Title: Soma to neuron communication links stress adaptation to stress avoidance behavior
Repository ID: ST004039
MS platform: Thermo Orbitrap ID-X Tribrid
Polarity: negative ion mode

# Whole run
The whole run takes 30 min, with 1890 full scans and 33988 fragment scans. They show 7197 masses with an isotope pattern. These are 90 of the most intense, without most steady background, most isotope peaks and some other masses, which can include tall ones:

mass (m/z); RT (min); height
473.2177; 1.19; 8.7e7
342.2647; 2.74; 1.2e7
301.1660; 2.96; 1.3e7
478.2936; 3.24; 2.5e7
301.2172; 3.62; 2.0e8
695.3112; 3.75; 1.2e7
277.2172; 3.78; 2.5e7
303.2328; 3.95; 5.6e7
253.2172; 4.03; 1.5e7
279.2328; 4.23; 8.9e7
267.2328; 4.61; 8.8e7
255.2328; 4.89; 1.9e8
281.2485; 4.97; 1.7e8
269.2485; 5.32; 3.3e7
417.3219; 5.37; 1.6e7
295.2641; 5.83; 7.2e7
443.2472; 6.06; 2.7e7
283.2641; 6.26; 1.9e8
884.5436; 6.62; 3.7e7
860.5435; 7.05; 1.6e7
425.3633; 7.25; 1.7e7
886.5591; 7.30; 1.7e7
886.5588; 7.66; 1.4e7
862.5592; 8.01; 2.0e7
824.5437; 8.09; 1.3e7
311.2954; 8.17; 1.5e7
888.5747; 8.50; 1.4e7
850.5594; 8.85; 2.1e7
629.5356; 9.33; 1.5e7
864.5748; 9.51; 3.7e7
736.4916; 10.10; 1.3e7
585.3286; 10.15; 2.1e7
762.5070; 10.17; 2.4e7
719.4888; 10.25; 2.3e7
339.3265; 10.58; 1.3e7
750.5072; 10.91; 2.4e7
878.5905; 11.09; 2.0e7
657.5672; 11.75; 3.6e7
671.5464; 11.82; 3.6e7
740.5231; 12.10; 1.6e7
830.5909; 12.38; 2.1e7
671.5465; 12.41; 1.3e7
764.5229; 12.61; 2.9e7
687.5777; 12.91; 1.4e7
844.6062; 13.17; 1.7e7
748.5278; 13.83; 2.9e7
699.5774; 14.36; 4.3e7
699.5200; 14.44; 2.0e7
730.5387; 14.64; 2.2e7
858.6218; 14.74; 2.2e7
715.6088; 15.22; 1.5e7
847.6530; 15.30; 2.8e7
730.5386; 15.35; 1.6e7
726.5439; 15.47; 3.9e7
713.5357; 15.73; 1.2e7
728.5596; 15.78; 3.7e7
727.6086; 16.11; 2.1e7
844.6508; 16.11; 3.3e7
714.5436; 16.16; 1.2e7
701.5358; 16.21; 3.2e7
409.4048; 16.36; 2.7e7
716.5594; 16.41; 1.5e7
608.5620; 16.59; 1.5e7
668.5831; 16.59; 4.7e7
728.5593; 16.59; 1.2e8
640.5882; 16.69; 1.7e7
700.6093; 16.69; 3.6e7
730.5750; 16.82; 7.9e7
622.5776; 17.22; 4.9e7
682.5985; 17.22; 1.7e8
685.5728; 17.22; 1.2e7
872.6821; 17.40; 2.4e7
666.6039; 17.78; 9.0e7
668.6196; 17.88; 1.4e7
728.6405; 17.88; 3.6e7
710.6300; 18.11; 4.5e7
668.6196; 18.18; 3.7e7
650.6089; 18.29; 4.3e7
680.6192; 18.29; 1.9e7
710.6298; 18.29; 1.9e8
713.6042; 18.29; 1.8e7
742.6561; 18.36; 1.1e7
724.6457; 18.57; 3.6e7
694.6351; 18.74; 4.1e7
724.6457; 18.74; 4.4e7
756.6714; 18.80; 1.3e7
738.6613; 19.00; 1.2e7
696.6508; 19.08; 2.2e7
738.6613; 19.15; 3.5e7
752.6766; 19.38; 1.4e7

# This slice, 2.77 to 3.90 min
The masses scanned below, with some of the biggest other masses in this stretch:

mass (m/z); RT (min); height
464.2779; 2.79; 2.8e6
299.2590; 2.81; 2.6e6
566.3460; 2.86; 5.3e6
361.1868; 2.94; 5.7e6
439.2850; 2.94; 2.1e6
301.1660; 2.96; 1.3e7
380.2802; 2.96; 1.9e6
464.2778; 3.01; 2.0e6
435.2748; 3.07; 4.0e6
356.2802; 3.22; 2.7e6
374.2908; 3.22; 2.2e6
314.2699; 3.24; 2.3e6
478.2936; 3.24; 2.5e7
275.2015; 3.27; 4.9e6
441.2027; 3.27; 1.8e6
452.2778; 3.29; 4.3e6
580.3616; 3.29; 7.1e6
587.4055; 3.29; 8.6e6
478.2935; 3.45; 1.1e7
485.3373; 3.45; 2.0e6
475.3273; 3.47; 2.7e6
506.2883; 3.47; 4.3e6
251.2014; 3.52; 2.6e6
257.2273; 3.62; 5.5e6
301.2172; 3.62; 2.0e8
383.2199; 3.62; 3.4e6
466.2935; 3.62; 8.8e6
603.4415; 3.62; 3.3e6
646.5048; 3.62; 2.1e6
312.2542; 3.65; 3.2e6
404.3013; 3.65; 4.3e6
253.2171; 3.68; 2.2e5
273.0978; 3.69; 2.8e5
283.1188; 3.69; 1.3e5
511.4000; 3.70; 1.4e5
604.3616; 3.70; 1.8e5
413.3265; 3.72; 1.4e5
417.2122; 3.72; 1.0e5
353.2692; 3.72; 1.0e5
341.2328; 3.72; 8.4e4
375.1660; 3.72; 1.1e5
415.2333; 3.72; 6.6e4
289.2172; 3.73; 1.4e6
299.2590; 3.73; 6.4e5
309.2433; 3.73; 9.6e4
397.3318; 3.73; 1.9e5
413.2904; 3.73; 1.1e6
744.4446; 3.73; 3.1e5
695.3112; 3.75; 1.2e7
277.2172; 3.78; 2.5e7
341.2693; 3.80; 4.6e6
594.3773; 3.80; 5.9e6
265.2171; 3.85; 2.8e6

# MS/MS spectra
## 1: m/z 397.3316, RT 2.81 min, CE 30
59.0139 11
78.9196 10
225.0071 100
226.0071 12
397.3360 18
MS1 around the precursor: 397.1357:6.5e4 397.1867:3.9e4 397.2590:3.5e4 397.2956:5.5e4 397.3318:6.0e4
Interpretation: Ion formula probably C24H45O4-. A better scan would help confirm this. Some main peaks are unassigned, so the spectrum may be mixed. The spectrum may be mixed.

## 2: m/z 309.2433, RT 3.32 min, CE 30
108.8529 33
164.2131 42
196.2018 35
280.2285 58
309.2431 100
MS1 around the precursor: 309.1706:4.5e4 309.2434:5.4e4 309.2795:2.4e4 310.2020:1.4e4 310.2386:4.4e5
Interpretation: Ion formula probably C19H33O3-. This ion alone may not settle the call. The spectrum may be mixed.

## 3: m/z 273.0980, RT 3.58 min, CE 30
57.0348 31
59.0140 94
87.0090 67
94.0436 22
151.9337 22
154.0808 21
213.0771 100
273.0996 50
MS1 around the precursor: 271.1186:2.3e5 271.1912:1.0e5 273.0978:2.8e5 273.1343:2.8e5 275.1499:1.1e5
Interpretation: Neutral losses: C2H4O2 to 213.0771. Tentative formulas, best first: C12H17O7-, score 0.85. The first would be C12H18O7 as [M-H]-. Under C12H17O7-: fragments: 213.0771 C10H13O5-, 87.0090 C3H3O3-, 59.0140 C2H3O2-, 57.0348 C3H5O-. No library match.

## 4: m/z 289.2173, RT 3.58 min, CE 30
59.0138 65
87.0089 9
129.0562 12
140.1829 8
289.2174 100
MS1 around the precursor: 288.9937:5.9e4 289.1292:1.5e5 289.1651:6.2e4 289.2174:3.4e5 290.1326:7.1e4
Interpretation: Composition C19H29O2-; not identified further. A better scan would help confirm this.
Fragment ions: 59.0138 C2H3O2-; 289.2174 C19H29O2- (precursor)

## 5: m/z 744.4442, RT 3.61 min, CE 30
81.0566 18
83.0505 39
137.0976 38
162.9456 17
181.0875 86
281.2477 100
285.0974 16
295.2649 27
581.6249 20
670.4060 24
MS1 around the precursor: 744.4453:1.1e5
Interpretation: Ion formula probably C38H67NO11P-.
Fragment ions: 83.0505 C5H7O-; 137.0976 C9H13O-; 181.0875 C10H13O3-; 281.2477 C18H33O2-; 285.0974 C13H17O7-; 295.2649 C19H35O2-

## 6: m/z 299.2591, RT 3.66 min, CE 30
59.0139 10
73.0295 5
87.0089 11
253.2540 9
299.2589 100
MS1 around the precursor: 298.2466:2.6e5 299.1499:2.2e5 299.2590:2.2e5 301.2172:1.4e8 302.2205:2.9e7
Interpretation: Composition C18H35O3-; not identified further.
Fragment ions: 59.0139 C2H3O2-; 73.0295 C3H5O2-; 87.0089 C3H3O3-; 253.2540 C17H33O- (loss of CH2O2); 299.2589 C18H35O3- (precursor)

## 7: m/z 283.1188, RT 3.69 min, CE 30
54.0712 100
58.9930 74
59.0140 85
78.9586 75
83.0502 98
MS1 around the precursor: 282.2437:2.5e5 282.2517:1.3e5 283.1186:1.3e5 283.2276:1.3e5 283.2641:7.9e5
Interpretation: Composition C14H19O6-; not identified further. A better scan would help confirm this. The spectrum may be mixed.

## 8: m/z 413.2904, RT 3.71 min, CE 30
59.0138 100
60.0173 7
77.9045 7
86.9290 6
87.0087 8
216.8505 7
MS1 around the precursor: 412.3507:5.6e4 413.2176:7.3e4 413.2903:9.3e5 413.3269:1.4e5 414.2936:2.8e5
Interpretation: Ion formula probably C23H41O6-.
Fragment ions: 59.0138 C2H3O2-; 87.0087 C3H3O3-

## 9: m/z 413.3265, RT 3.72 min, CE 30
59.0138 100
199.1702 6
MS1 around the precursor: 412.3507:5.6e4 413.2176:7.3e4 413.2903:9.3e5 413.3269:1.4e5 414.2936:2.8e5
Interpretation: Composition C24H45O5-; not identified further.
Fragment ions: 59.0138 C2H3O2-; 199.1702 C12H23O2-

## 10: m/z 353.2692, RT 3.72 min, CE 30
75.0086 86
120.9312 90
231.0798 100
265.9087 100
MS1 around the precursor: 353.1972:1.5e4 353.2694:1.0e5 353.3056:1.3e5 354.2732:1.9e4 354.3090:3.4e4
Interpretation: Ion formula probably C21H37O4-. The spectrum may be mixed.

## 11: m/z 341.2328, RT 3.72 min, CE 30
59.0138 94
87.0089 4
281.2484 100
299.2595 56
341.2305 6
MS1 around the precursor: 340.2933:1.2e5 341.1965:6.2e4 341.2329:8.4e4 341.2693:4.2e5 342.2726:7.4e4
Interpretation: Ion formula probably C19H33O5-. A better scan would help confirm this. The spectrum may be mixed.
Fragment ions: 59.0138 C2H3O2-; 87.0089 C3H3O3-; 341.2305 C19H33O5- (precursor)

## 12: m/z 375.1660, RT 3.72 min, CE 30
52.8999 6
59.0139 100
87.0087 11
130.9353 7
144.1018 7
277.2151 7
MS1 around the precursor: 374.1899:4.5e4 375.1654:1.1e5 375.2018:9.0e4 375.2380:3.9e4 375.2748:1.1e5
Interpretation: Composition C17H27O9-; not identified further. A better scan would help confirm this. The spectrum may be mixed.
Fragment ions: 59.0139 C2H3O2-; 87.0087 C3H3O3-

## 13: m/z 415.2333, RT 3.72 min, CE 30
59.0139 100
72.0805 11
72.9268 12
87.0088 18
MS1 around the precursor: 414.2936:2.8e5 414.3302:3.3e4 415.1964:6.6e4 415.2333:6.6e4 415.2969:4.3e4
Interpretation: Ion formula probably C21H35O8-. The spectrum may be mixed.
Fragment ions: 59.0139 C2H3O2-; 87.0088 C3H3O3-

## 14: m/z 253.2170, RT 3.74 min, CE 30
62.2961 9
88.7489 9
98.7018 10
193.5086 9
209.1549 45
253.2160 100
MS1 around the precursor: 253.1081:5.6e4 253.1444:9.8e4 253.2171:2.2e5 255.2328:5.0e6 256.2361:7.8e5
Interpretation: Composition C16H29O2-; not identified further. A better scan would help confirm this.
Fragment ions: 209.1549 C13H21O2- (loss of C3H8); 253.2160 C16H29O2- (precursor)

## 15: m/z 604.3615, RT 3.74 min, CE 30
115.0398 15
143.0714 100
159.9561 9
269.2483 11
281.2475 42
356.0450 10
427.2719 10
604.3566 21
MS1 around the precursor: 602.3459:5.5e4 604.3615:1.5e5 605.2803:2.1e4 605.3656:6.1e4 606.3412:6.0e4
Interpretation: No formula scored well. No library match.

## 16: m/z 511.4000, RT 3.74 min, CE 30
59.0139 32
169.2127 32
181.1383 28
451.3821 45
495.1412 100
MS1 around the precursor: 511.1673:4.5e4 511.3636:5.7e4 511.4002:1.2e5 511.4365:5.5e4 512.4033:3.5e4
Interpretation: Ion formula probably C30H55O6-. A better scan would help confirm this. The spectrum may be mixed.

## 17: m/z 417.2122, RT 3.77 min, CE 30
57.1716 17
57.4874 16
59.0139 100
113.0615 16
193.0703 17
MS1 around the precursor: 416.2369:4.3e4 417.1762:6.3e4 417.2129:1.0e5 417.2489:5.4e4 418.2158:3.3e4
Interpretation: Composition C20H33O9-; not identified further. The spectrum may be mixed.
Fragment ions: 59.0139 C2H3O2-; 113.0615 C6H9O2-

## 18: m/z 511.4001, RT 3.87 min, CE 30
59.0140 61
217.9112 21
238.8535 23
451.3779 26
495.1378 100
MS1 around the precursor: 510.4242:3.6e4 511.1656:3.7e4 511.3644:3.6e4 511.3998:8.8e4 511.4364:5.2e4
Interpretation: Ion formula probably C30H55O6-. The spectrum may be mixed.

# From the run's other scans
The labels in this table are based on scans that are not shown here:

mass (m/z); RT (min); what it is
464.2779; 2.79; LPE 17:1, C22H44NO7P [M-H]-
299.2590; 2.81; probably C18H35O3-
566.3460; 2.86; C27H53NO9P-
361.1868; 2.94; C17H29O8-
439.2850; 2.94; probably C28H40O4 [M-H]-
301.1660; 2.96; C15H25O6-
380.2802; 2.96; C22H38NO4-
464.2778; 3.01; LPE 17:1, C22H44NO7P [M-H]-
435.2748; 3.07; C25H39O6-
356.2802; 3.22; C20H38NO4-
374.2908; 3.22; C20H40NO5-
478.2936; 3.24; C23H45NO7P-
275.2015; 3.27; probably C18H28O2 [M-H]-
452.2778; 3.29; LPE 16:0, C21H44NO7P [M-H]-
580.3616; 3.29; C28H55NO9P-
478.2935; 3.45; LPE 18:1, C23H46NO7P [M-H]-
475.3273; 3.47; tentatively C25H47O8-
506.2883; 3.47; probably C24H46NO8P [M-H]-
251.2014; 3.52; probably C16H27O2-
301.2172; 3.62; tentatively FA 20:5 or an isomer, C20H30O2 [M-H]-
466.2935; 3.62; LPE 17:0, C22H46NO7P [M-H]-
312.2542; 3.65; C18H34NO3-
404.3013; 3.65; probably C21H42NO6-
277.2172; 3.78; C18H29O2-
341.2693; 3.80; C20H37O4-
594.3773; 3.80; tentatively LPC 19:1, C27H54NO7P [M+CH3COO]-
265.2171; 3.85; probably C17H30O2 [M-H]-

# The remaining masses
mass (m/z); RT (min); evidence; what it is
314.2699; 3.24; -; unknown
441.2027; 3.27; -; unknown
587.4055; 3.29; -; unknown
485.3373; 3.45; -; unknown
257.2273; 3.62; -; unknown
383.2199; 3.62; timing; probably [M-H+CH3COONa]- of the molecule that gives 301.2172 (tentatively FA 20:5 or an isomer)
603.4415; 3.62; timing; probably [2M-H]- of the molecule that gives 301.2172 (tentatively FA 20:5 or an isomer)
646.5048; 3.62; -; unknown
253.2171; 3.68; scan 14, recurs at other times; probably C16H29O2- (perhaps background, or a peak's tail)
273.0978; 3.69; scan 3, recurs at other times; unknown (perhaps background, or a peak's tail)
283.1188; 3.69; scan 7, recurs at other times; probably C14H19O6- (the spectrum may be mixed) (perhaps background, or a peak's tail)
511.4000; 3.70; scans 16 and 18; tentatively C30H55O6- (the spectrum may be mixed)
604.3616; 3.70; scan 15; unknown
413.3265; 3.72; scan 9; C24H45O5-
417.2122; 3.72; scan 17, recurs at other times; C20H33O9- (the spectrum may be mixed) (perhaps background, or a peak's tail)
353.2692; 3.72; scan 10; tentatively C21H37O4- (the spectrum may be mixed)
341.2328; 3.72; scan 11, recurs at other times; tentatively C19H33O5- (the spectrum may be mixed) (perhaps background, or a peak's tail)
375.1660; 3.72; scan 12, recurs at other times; probably C17H27O9- (the spectrum may be mixed) (perhaps background, or a peak's tail)
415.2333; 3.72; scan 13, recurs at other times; tentatively C21H35O8- (the spectrum may be mixed) (perhaps background, or a peak's tail)
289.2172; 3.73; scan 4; probably C19H29O2-
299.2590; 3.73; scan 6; C18H35O3-
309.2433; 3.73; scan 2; tentatively C19H33O3- (the spectrum may be mixed)
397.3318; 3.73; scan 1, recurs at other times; tentatively C24H45O4- (the spectrum may be mixed) (perhaps background, or a peak's tail)
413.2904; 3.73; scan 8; tentatively C23H41O6-
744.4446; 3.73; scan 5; tentatively C38H67NO11P-
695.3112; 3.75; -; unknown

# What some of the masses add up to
- At 3.62 min, 3 masses probably come from one molecule, tentatively FA 20:5 or an isomer (C20H30O2): 301.2172 [M-H]-, 383.2199 [M-H+CH3COONa]- and 603.4415 [2M-H]-.